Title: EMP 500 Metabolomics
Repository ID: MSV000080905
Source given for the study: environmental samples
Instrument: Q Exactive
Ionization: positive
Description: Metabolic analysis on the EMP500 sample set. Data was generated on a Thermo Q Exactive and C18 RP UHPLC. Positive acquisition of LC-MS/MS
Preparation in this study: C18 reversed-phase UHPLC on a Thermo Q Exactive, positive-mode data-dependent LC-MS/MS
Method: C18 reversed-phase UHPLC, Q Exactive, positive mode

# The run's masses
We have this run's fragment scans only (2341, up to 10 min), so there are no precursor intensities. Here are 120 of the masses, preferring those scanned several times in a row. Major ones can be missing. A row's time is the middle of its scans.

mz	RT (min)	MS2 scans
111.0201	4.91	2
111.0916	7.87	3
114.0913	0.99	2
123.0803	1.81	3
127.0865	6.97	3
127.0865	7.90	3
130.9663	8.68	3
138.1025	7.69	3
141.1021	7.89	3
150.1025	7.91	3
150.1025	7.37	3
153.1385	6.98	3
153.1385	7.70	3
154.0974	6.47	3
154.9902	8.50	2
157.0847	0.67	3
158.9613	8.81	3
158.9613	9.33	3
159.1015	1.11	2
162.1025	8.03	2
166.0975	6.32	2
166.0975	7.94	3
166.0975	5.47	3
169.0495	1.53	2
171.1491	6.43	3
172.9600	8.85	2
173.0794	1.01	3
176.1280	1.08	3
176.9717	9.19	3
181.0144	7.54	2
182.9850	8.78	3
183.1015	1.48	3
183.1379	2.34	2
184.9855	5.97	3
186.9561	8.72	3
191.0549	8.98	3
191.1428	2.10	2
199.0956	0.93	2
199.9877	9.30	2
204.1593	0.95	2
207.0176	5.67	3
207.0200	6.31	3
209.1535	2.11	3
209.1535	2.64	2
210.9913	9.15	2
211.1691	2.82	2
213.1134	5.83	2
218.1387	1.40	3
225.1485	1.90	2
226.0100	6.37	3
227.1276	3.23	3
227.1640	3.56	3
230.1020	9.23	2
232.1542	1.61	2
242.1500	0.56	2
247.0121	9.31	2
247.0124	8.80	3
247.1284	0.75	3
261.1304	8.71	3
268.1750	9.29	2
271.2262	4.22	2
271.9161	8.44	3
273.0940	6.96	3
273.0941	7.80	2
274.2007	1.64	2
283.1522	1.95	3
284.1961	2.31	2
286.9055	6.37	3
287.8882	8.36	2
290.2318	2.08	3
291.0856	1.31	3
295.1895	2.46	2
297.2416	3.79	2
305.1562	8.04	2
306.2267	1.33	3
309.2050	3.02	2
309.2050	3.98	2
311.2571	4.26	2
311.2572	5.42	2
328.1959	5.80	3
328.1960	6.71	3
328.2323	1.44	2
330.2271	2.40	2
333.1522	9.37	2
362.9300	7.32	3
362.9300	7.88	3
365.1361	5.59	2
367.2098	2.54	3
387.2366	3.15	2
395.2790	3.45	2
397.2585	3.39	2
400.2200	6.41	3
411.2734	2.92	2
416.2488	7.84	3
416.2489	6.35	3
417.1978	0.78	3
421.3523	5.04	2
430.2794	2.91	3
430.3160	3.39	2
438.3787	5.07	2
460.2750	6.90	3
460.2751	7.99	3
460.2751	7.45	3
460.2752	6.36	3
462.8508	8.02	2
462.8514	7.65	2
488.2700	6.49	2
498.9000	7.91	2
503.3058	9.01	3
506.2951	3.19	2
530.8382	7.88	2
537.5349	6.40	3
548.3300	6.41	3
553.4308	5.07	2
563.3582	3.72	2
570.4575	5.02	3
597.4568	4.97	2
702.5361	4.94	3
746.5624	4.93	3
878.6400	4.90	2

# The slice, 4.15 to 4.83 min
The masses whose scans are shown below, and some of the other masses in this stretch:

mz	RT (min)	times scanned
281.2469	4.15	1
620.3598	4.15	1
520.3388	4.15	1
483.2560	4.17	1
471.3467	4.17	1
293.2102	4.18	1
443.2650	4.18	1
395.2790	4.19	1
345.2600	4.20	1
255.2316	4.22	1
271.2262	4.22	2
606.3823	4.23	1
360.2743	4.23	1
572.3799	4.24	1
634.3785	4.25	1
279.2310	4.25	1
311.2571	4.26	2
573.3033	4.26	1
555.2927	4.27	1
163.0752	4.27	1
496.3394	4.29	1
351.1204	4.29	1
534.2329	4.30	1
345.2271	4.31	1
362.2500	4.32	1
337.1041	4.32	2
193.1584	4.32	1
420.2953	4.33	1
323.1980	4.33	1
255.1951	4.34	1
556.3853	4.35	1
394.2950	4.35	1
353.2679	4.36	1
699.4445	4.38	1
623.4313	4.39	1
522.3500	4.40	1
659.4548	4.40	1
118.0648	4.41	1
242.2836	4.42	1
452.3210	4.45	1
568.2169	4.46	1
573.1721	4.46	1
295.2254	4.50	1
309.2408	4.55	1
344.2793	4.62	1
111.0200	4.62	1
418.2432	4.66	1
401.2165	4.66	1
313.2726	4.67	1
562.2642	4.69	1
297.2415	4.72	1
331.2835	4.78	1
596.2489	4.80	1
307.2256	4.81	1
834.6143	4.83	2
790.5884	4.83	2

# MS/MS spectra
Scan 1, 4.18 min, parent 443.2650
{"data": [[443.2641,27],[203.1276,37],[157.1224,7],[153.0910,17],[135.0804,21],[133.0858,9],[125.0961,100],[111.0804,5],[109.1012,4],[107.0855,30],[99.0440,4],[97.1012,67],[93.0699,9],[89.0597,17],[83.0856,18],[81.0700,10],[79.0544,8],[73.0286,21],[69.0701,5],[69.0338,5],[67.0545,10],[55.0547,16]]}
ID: Likely formula C23H38O8 ([M+H]+, ion C23H39O8+).
Annotated peaks:
55.0547 C4H7+
67.0545 C5H7+
69.0338 C4H5O+
69.0701 C5H9+
73.0286 C3H5O2+
79.0544 C6H7+
81.0700 C6H9+
83.0856 C6H11+
89.0597 C4H9O2+
93.0699 C7H9+
97.1012 C7H13+
99.0440 C5H7O2+
107.0855 C8H11+
109.1012 C8H13+
111.0804 C7H11O+
125.0961 C8H13O+
133.0858 C6H13O3+
135.0804 C9H11O+
153.0910 C9H13O2+
157.1224 C9H17O2+
203.1276 C10H19O4+
443.2641 C23H39O8+ precursor

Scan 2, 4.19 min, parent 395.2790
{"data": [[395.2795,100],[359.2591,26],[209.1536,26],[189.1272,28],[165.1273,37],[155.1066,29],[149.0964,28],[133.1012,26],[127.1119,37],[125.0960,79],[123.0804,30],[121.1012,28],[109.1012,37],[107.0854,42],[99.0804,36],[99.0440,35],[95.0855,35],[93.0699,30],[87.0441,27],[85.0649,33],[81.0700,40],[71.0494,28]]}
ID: Ion formula C23H39O5+; adduct and structure open.
Annotated peaks:
71.0494 C4H7O+
81.0700 C6H9+
85.0649 C5H9O+
87.0441 C4H7O2+
93.0699 C7H9+
95.0855 C7H11+
99.0440 C5H7O2+
99.0804 C6H11O+
107.0854 C8H11+
109.1012 C8H13+
121.1012 C9H13+
123.0804 C8H11O+
125.0960 C8H13O+
127.1119 C8H15O+
133.1012 C10H13+
149.0964 C10H13O+
155.1066 C9H15O2+
165.1273 C11H17O+
189.1272 C13H17O+
209.1536 C13H21O2+ (C10H18O3 lost)
359.2591 C23H35O3+ (2 H2O lost)
395.2795 C23H39O5+ precursor

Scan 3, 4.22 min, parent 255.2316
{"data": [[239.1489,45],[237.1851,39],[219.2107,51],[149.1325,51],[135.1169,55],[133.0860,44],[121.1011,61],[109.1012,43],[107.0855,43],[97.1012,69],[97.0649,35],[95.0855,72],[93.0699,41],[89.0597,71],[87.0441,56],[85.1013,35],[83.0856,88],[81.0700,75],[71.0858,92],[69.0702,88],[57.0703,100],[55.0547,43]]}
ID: Ion formula C16H31O2+; adduct and structure open. Likely class: Fatty Acyls.
Annotated peaks:
55.0547 C4H7+
57.0703 C4H9+ (C12H22O2 lost)
69.0702 C5H9+ (C11H22O2 lost)
71.0858 C5H11+ (C11H20O2 lost)
81.0700 C6H9+ (C10H22O2 lost)
83.0856 C6H11+ (C10H20O2 lost)
85.1013 C6H13+ (C10H18O2 lost)
87.0441 C4H7O2+ (C12H24 lost)
93.0699 C7H9+
95.0855 C7H11+ (C9H20O2 lost)
97.0649 C6H9O+ (C10H22O lost)
97.1012 C7H13+ (C9H18O2 lost)
107.0855 C8H11+
109.1012 C8H13+ (C8H18O2 lost)
121.1011 C9H13+
135.1169 C10H15+
219.2107 C16H27+ (2 H2O lost)

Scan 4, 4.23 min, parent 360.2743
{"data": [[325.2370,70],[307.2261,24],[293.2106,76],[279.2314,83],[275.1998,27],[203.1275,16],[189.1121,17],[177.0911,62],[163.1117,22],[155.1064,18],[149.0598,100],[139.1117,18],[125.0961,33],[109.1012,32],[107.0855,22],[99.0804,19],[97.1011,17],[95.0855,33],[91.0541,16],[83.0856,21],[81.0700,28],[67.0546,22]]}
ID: Likely formula C19H34O5 ([M+NH4]+, ion C19H38NO5+).
Annotated peaks:
67.0546 C5H7+
81.0700 C6H9+
83.0856 C6H11+
91.0541 C7H7+
95.0855 C7H11+
97.1011 C7H13+
99.0804 C6H11O+
107.0855 C8H11+
109.1012 C8H13+
125.0961 C8H13O+
139.1117 C9H15O+
149.0598 C9H9O2+
155.1064 C9H15O2+
163.1117 C11H15O+
177.0911 C11H13O2+
189.1121 C9H17O4+ (C10H21NO lost)
203.1275 C10H19O4+ (C9H19NO lost)
275.1998 C18H27O2+
279.2314 C18H31O2+
293.2106 C18H29O3+
307.2261 C19H31O3+ (2 H2O + NH3 lost)
325.2370 C19H33O4+ (H2O + NH3 lost)

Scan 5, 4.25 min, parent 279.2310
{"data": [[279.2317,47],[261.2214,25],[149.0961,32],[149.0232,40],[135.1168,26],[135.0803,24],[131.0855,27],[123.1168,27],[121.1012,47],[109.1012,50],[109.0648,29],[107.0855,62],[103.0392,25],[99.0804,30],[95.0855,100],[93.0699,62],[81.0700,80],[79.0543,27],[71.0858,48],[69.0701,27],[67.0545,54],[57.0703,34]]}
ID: Ion formula C18H31O2+; adduct and structure open.
Annotated peaks:
57.0703 C4H9+
67.0545 C5H7+
69.0701 C5H9+
71.0858 C5H11+
79.0543 C6H7+
81.0700 C6H9+ (C12H22O2 lost)
93.0699 C7H9+ (C11H22O2 lost)
95.0855 C7H11+ (C11H20O2 lost)
99.0804 C6H11O+ (C12H20O lost)
107.0855 C8H11+ (C10H20O2 lost)
109.0648 C7H9O+ (C11H22O lost)
109.1012 C8H13+ (C10H18O2 lost)
121.1012 C9H13+ (C9H18O2 lost)
123.1168 C9H15+ (C9H16O2 lost)
131.0855 C10H11+
135.0803 C9H11O+ (C9H20O lost)
135.1168 C10H15+ (C8H16O2 lost)
149.0961 C10H13O+ (C8H18O lost)
261.2214 C18H29O+ (H2O lost)
279.2317 C18H31O2+ precursor

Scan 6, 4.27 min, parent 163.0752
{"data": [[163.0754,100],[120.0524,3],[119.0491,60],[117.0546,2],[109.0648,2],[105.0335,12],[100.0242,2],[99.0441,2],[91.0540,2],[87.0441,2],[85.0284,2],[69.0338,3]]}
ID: Ion formula C10H11O2+; adduct and structure open. Possibly formed in the source.
Annotated peaks:
69.0338 C4H5O+ (C6H6O lost)
105.0335 C7H5O+ (C3H6O lost)
119.0491 C8H7O+ (C2H4O lost)
163.0754 C10H11O2+ precursor

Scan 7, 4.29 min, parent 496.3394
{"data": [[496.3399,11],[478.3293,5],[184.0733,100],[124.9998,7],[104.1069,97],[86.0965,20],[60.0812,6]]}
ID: Lipid: LPC 16:0 (C24H50NO7P, [M+H]+).
Annotated peaks:
60.0812 C3H10N+
86.0965 C5H12N+
104.1069 C5H14NO+
124.9998 C2H6O4P+
184.0733 C5H15NO4P+
478.3293 C24H49NO6P+ (H2O lost)
496.3399 C24H51NO7P+ precursor

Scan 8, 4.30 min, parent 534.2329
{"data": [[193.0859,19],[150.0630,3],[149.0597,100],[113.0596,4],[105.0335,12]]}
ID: Likely formula C27H32O10 ([M+NH4]+, ion C27H36NO10+). Likely class: Benzene and substituted derivatives.
Structure candidates for C27H32O10 [M+NH4]+, most likely first:
O=C(CCCC(=O)OCCOCCOC(=O)c1ccccc1)OCCOCCOC(=O)c1ccccc1 (in silico) (20%)
something else (80%)
Annotated peaks:
105.0335 C7H5O+
113.0596 C6H9O2+
149.0597 C9H9O2+
193.0859 C11H13O3+

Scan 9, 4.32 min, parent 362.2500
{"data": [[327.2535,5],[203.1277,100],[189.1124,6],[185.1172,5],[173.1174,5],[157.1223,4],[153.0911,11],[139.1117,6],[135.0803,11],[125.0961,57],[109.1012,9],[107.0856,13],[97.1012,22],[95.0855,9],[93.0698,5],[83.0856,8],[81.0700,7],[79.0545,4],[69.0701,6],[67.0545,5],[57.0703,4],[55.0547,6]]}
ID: Small ions: 125.0961 C8H13O+, 109.1012 C8H13+, 107.0856 C8H11+, 97.1012 C7H13+, 95.0855 C7H11+, 93.0698 C7H9+, 83.0856 C6H11+, 81.0700 C6H9+, 69.0701 C5H9+, 67.0545 C5H7+, 55.0547 C4H7+.

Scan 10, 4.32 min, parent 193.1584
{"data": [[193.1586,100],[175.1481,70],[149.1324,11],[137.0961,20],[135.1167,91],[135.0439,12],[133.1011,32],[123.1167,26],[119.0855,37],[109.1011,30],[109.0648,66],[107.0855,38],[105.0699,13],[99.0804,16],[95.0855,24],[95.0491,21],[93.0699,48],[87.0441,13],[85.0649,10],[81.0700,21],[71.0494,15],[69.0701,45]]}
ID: Ion formula C13H21O+; adduct and structure open.
Structure candidates for C13H20O [M+H]+, most likely first:
Ionone, CC(=O)C=CC1C(C)=CCCC1(C)C (39%)
pseudoionone, CC(=O)C=CC=C(C)CCC=C(C)C (10%)
7-methyl-4-propan-2-yl-1,3,3a,4,5,7a-hexahydroinden-2-one, CC1=CCC(C(C)C)C2CC(=O)CC12 (4%)
something else (47%)
Annotated peaks:
69.0701 C5H9+ (C8H12O lost)
71.0494 C4H7O+ (C9H14 lost)
81.0700 C6H9+ (C7H12O lost)
85.0649 C5H9O+ (C8H12 lost)
93.0699 C7H9+ (C6H12O lost)
95.0491 C6H7O+ (C7H14 lost)
95.0855 C7H11+ (C6H10O lost)
99.0804 C6H11O+ (C7H10 lost)
105.0699 C8H9+ (C5H12O lost)
107.0855 C8H11+ (C5H10O lost)
109.0648 C7H9O+ (C6H12 lost)
109.1011 C8H13+ (C5H8O lost)
119.0855 C9H11+ (C4H10O lost)
123.1167 C9H15+ (C4H6O lost)
133.1011 C10H13+ (C3H8O lost)
135.1167 C10H15+ (C3H6O lost)
137.0961 C9H13O+ (C4H8 lost)
149.1324 C11H17+ (C2H4O lost)
175.1481 C13H19+ (H2O lost)
193.1586 C13H21O+ precursor

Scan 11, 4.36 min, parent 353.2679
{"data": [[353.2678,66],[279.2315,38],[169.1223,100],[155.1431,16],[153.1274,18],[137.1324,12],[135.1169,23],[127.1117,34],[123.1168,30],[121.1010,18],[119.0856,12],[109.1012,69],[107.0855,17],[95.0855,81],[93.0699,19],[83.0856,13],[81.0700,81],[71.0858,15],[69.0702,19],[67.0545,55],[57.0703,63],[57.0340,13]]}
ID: Ion formula C21H37O4+; adduct and structure open.
Annotated peaks:
57.0340 C3H5O+
57.0703 C4H9+
67.0545 C5H7+
69.0702 C5H9+
71.0858 C5H11+
81.0700 C6H9+
83.0856 C6H11+
93.0699 C7H9+
95.0855 C7H11+
107.0855 C8H11+
109.1012 C8H13+
119.0856 C9H11+
121.1010 C9H13+
123.1168 C9H15+
127.1117 C8H15O+
135.1169 C10H15+
137.1324 C10H17+
153.1274 C10H17O+
155.1431 C10H19O+ (C11H18O3 lost)
169.1223 C10H17O2+ (C11H20O2 lost)
279.2315 C18H31O2+ (C3H6O2 lost)
353.2678 C21H37O4+ precursor

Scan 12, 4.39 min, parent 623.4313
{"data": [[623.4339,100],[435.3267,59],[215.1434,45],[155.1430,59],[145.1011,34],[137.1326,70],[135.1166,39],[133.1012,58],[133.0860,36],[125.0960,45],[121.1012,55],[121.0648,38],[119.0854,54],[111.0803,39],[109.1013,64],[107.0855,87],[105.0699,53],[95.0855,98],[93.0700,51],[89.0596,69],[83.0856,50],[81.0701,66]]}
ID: Ion formula C39H59O6+; adduct and structure open.
Annotated peaks:
81.0701 C6H9+
83.0856 C6H11+
93.0700 C7H9+
95.0855 C7H11+
105.0699 C8H9+
107.0855 C8H11+
109.1013 C8H13+
111.0803 C7H11O+
119.0854 C9H11+
121.0648 C8H9O+
121.1012 C9H13+
125.0960 C8H13O+
133.1012 C10H13+
135.1166 C10H15+
137.1326 C10H17+
145.1011 C11H13+
155.1430 C10H19O+
215.1434 C15H19O+
435.3267 C30H43O2+ (C9H16O4 lost)
623.4339 C39H59O6+ precursor

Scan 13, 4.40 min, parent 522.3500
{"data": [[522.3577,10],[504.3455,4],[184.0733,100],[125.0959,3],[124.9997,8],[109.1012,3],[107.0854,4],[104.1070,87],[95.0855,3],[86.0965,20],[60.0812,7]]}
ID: Ion formula probably C24H54NNaO7P+. This ion alone may not settle the call.
Annotated peaks:
60.0812 C3H10N+
86.0965 C5H12N+
104.1070 C5H14NO+
522.3577 C24H54NNaO7P+ precursor

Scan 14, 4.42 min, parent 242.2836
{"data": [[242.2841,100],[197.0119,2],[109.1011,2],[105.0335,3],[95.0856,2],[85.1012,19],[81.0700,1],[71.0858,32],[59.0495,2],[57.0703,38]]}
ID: Ion formula C16H36N+; adduct and structure open. Likely class: Organonitrogen compounds.
Annotated peaks:
57.0703 C4H9+ (C12H27N lost)
71.0858 C5H11+ (C11H25N lost)
85.1012 C6H13+ (C10H23N lost)
242.2841 C16H36N+ precursor

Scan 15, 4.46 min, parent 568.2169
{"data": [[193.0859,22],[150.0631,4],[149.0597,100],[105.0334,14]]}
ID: Likely formula C30H30O10 ([M+NH4]+, ion C30H34NO10+).
Structure candidates for C30H30O10 [M+NH4]+, most likely first:
O=C(OCCOCCOC(=O)c1ccccc1C(=O)OCCOCCOC(=O)c1ccccc1)c1ccccc1 (in silico) (19%)
something else (81%)
Annotated peaks:
105.0334 C7H5O+
149.0597 C9H9O2+
193.0859 C11H13O3+

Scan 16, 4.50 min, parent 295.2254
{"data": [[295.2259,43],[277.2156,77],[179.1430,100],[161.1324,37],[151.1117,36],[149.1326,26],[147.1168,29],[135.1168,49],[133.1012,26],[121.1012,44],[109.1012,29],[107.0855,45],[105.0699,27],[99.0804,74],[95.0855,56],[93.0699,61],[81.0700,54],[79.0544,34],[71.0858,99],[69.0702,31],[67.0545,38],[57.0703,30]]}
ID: FA 18:3;O, C18H30O3, [M+H]+ (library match). Only the carbons, unsaturation and extra oxygens of the chain are known.
Annotated peaks:
57.0703 C4H9+
67.0545 C5H7+
69.0702 C5H9+
71.0858 C5H11+
79.0544 C6H7+
81.0700 C6H9+
93.0699 C7H9+
95.0855 C7H11+
99.0804 C6H11O+ (C12H20O2 lost)
105.0699 C8H9+ (C10H22O3 lost)
107.0855 C8H11+ (C10H20O3 lost)
109.1012 C8H13+ (C10H18O3 lost)
121.1012 C9H13+ (C9H18O3 lost)
133.1012 C10H13+ (C8H18O3 lost)
135.1168 C10H15+ (C8H16O3 lost)
147.1168 C11H15+ (C7H16O3 lost)
149.1326 C11H17+ (C7H14O3 lost)
151.1117 C10H15O+ (C8H16O2 lost)
161.1324 C12H17+ (C6H14O3 lost)
179.1430 C12H19O+ (C6H12O2 lost)
277.2156 C18H29O2+ (H2O lost)
295.2259 C18H31O3+ precursor

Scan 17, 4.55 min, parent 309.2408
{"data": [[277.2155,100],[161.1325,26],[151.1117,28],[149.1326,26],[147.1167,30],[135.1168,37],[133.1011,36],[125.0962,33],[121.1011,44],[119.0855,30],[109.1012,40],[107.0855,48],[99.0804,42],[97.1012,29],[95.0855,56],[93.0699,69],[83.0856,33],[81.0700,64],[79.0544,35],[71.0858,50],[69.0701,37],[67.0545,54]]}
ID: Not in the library, but it fragments like FA 18:3;O offset by +14.0157 = +CH2. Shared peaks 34, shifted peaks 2. Formula C19H32O3, [M+H]+. Reads as one more CH2 (methylated form or homolog). The link is tentative.
Annotated peaks:
67.0545 C5H7+
69.0701 C5H9+
71.0858 C5H11+
79.0544 C6H7+
81.0700 C6H9+
83.0856 C6H11+
93.0699 C7H9+
95.0855 C7H11+
97.1012 C7H13+
99.0804 C6H11O+
107.0855 C8H11+
109.1012 C8H13+
119.0855 C9H11+ (C10H22O3 lost)
121.1011 C9H13+ (C10H20O3 lost)
125.0962 C8H13O+ (C11H20O2 lost)
133.1011 C10H13+ (C9H20O3 lost)
135.1168 C10H15+ (C9H18O3 lost)
147.1167 C11H15+ (C8H18O3 lost)
149.1326 C11H17+ (C8H16O3 lost)
151.1117 C10H15O+ (C9H18O2 lost)
161.1325 C12H17+ (C7H16O3 lost)
277.2155 C18H29O2+ (CH4O lost)

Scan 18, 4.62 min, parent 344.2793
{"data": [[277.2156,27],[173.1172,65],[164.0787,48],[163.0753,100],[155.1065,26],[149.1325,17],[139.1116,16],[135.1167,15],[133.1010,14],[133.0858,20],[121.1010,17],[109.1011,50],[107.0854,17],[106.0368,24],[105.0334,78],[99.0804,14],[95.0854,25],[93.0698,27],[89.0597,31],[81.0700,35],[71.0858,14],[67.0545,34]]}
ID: Likely formula C19H34O4 ([M+NH4]+, ion C19H38NO4+).
Annotated peaks:
67.0545 C5H7+
71.0858 C5H11+
81.0700 C6H9+
93.0698 C7H9+
95.0854 C7H11+
99.0804 C6H11O+
105.0334 C7H5O+
107.0854 C8H11+
109.1011 C8H13+
121.1010 C9H13+
133.1010 C10H13+
135.1167 C10H15+
139.1116 C9H15O+
149.1325 C11H17+
155.1065 C9H15O2+ (C10H23NO2 lost)
163.0753 C10H11O2+
173.1172 C9H17O3+ (C10H21NO lost)
277.2156 C18H29O2+

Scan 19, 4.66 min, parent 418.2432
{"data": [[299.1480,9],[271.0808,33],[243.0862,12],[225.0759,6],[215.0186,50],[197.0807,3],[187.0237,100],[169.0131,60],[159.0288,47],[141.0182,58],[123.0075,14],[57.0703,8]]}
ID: Likely formula C20H32O8 ([M+NH4]+, ion C20H36NO8+). Likely class: Carboxylic acids and derivatives.
Annotated peaks:
57.0703 C4H9+
141.0182 C6H5O4+
159.0288 C6H7O5+
169.0131 C7H5O5+
187.0237 C7H7O6+
215.0186 C8H7O7+
225.0759 C11H13O5+
243.0862 C11H15O6+ (C9H21NO2 lost)
299.1480 C15H23O6+ (C5H13NO2 lost)

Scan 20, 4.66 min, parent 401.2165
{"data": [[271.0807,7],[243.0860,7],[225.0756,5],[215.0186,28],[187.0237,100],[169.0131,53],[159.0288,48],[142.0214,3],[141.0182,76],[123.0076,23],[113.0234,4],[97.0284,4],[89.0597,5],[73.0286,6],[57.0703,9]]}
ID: Comes out with scan 19, and the two masses fit one molecule, C20H32O8, as [M+NH4]+ there and [M+H]+ here. So this ion is probably C20H33O8+.
Annotated peaks:
57.0703 C4H9+
73.0286 C3H5O2+
89.0597 C4H9O2+
97.0284 C5H5O2+
141.0182 C6H5O4+
159.0288 C6H7O5+
169.0131 C7H5O5+
187.0237 C7H7O6+
215.0186 C8H7O7+ (C12H26O lost)
225.0756 C11H13O5+ (C9H20O3 lost)
243.0860 C11H15O6+ (C9H18O2 lost)
271.0807 C12H15O7+ (C8H18O lost)

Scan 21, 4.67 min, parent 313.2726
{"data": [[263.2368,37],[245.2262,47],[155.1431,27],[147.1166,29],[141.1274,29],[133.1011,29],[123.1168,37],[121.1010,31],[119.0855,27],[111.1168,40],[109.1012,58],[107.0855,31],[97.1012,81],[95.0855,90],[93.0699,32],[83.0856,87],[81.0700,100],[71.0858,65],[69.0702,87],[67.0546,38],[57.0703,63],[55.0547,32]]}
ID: Ion formula C19H37O3+; adduct and structure open.
Structure candidates for C19H36O3 [M+H]+, most likely first:
CCCCCCCCC1OC1CCCCCCCC(=O)OC (11%)
something else (89%)
Annotated peaks:
55.0547 C4H7+
57.0703 C4H9+
67.0546 C5H7+
69.0702 C5H9+
71.0858 C5H11+
81.0700 C6H9+
83.0856 C6H11+
93.0699 C7H9+
95.0855 C7H11+
97.1012 C7H13+
107.0855 C8H11+
109.1012 C8H13+
111.1168 C8H15+
119.0855 C9H11+
121.1010 C9H13+
123.1168 C9H15+ (C10H22O3 lost)
133.1011 C10H13+
141.1274 C9H17O+ (C10H20O2 lost)
147.1166 C11H15+
155.1431 C10H19O+ (C9H18O2 lost)
245.2262 C18H29+
263.2368 C18H31O+

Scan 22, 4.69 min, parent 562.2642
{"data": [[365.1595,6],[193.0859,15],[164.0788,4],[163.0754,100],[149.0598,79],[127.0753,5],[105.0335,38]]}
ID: Likely formula C29H36O10 ([M+NH4]+, ion C29H40NO10+). Likely class: Benzene and substituted derivatives.
Annotated peaks:
105.0335 C7H5O+
127.0753 C7H11O2+
149.0598 C9H9O2+
163.0754 C10H11O2+
193.0859 C11H13O3+
365.1595 C19H25O7+ (C10H15NO3 lost)

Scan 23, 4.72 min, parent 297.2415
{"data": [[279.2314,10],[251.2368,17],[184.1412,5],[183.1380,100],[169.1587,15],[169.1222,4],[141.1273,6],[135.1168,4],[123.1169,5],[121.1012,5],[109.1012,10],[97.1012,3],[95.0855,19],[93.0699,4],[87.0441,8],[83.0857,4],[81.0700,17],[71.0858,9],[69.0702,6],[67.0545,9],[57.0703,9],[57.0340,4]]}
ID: Ion formula C18H33O3+; adduct and structure open.
Annotated peaks:
57.0703 C4H9+
67.0545 C5H7+
69.0702 C5H9+
71.0858 C5H11+
81.0700 C6H9+
83.0857 C6H11+
87.0441 C4H7O2+
93.0699 C7H9+
95.0855 C7H11+
109.1012 C8H13+ (C10H20O3 lost)
121.1012 C9H13+ (C9H20O3 lost)
123.1169 C9H15+ (C9H18O3 lost)
135.1168 C10H15+ (C8H18O3 lost)
141.1273 C9H17O+ (C9H16O2 lost)
169.1587 C11H21O+ (C7H12O2 lost)
183.1380 C11H19O2+ (C7H14O lost)
251.2368 C17H31O+ (CH2O2 lost)
279.2314 C18H31O2+ (H2O lost)

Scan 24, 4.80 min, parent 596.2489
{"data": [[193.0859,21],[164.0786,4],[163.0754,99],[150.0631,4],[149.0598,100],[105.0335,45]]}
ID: Likely formula C32H34O10 ([M+NH4]+, ion C32H38NO10+).
Annotated peaks:
105.0335 C7H5O+
149.0598 C9H9O2+
163.0754 C10H11O2+
193.0859 C11H13O3+

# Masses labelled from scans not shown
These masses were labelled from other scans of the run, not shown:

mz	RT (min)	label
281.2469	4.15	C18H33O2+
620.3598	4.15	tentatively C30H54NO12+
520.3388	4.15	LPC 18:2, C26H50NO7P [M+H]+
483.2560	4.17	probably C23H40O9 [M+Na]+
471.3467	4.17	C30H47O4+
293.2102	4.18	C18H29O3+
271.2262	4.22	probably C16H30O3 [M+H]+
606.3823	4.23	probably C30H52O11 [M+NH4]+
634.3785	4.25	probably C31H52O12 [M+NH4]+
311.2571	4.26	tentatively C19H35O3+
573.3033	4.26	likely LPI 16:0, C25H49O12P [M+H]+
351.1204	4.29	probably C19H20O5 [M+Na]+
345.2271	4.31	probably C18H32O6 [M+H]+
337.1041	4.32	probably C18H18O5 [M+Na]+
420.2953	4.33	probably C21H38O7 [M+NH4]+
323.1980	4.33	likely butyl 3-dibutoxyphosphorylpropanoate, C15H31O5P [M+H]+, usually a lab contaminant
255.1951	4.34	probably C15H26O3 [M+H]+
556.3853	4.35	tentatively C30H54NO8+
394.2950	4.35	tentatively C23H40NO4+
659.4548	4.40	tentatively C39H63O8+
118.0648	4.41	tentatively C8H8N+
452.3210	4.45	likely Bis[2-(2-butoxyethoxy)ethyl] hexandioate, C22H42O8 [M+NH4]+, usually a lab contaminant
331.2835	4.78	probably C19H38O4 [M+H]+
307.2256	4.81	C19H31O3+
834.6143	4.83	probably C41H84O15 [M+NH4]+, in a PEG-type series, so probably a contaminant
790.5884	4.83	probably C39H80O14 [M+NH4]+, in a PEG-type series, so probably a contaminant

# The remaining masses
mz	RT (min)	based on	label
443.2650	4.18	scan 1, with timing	probably [M+H-H2O]+ of the molecule that gives 483.2560 (C23H40O9)
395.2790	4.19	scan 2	C23H39O5+
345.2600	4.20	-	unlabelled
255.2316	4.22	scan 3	C16H31O2+
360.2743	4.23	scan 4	probably C19H34O5 [M+NH4]+
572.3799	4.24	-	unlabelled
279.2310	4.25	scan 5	C18H31O2+
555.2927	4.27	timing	probably [M+H-H2O]+ of the molecule that gives 573.3033 (likely LPI 16:0)
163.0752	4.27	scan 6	C10H11O2+
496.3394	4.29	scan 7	LPC 16:0, C24H50NO7P [M+H]+
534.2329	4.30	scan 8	probably C27H32O10 [M+NH4]+
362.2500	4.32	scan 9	unlabelled
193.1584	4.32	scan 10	C13H21O+
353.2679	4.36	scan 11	C21H37O4+
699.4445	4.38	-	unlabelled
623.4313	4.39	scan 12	C39H59O6+
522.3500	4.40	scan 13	tentatively C24H54NNaO7P+
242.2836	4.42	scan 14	C16H36N+
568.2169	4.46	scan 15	probably C30H30O10 [M+NH4]+
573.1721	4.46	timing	probably [M+Na]+ of the molecule that gives 568.2169 (C30H30O10)
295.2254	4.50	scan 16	putatively FA 18:3;O, C18H30O3 [M+H]+
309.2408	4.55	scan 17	probably C19H32O3 [M+H]+
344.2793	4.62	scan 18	probably C19H34O4 [M+NH4]+
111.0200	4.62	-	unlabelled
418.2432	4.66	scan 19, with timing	probably [M+NH4]+ of the molecule that gives 401.2165 (C20H32O8)
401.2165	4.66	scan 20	probably C20H32O8 [M+H]+
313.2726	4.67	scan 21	C19H37O3+
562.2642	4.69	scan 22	probably C29H36O10 [M+NH4]+
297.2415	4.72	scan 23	C18H33O3+
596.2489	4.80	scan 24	probably C32H34O10 [M+NH4]+

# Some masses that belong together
- At 4.17 min, 2 masses probably come from one molecule, C23H40O9: 483.2560 [M+Na]+ and 443.2650 [M+H-H2O]+.
- At 4.26 min, 2 masses probably come from one molecule, likely LPI 16:0 (C25H49O12P): 573.3033 [M+H]+ and 555.2927 [M+H-H2O]+.
- At 4.46 min, 2 masses probably come from one molecule, C30H30O10: 568.2169 [M+NH4]+ and 573.1721 [M+Na]+.
- At 4.66 min, 2 masses probably come from one molecule, C20H32O8: 401.2165 [M+H]+ and 418.2432 [M+NH4]+.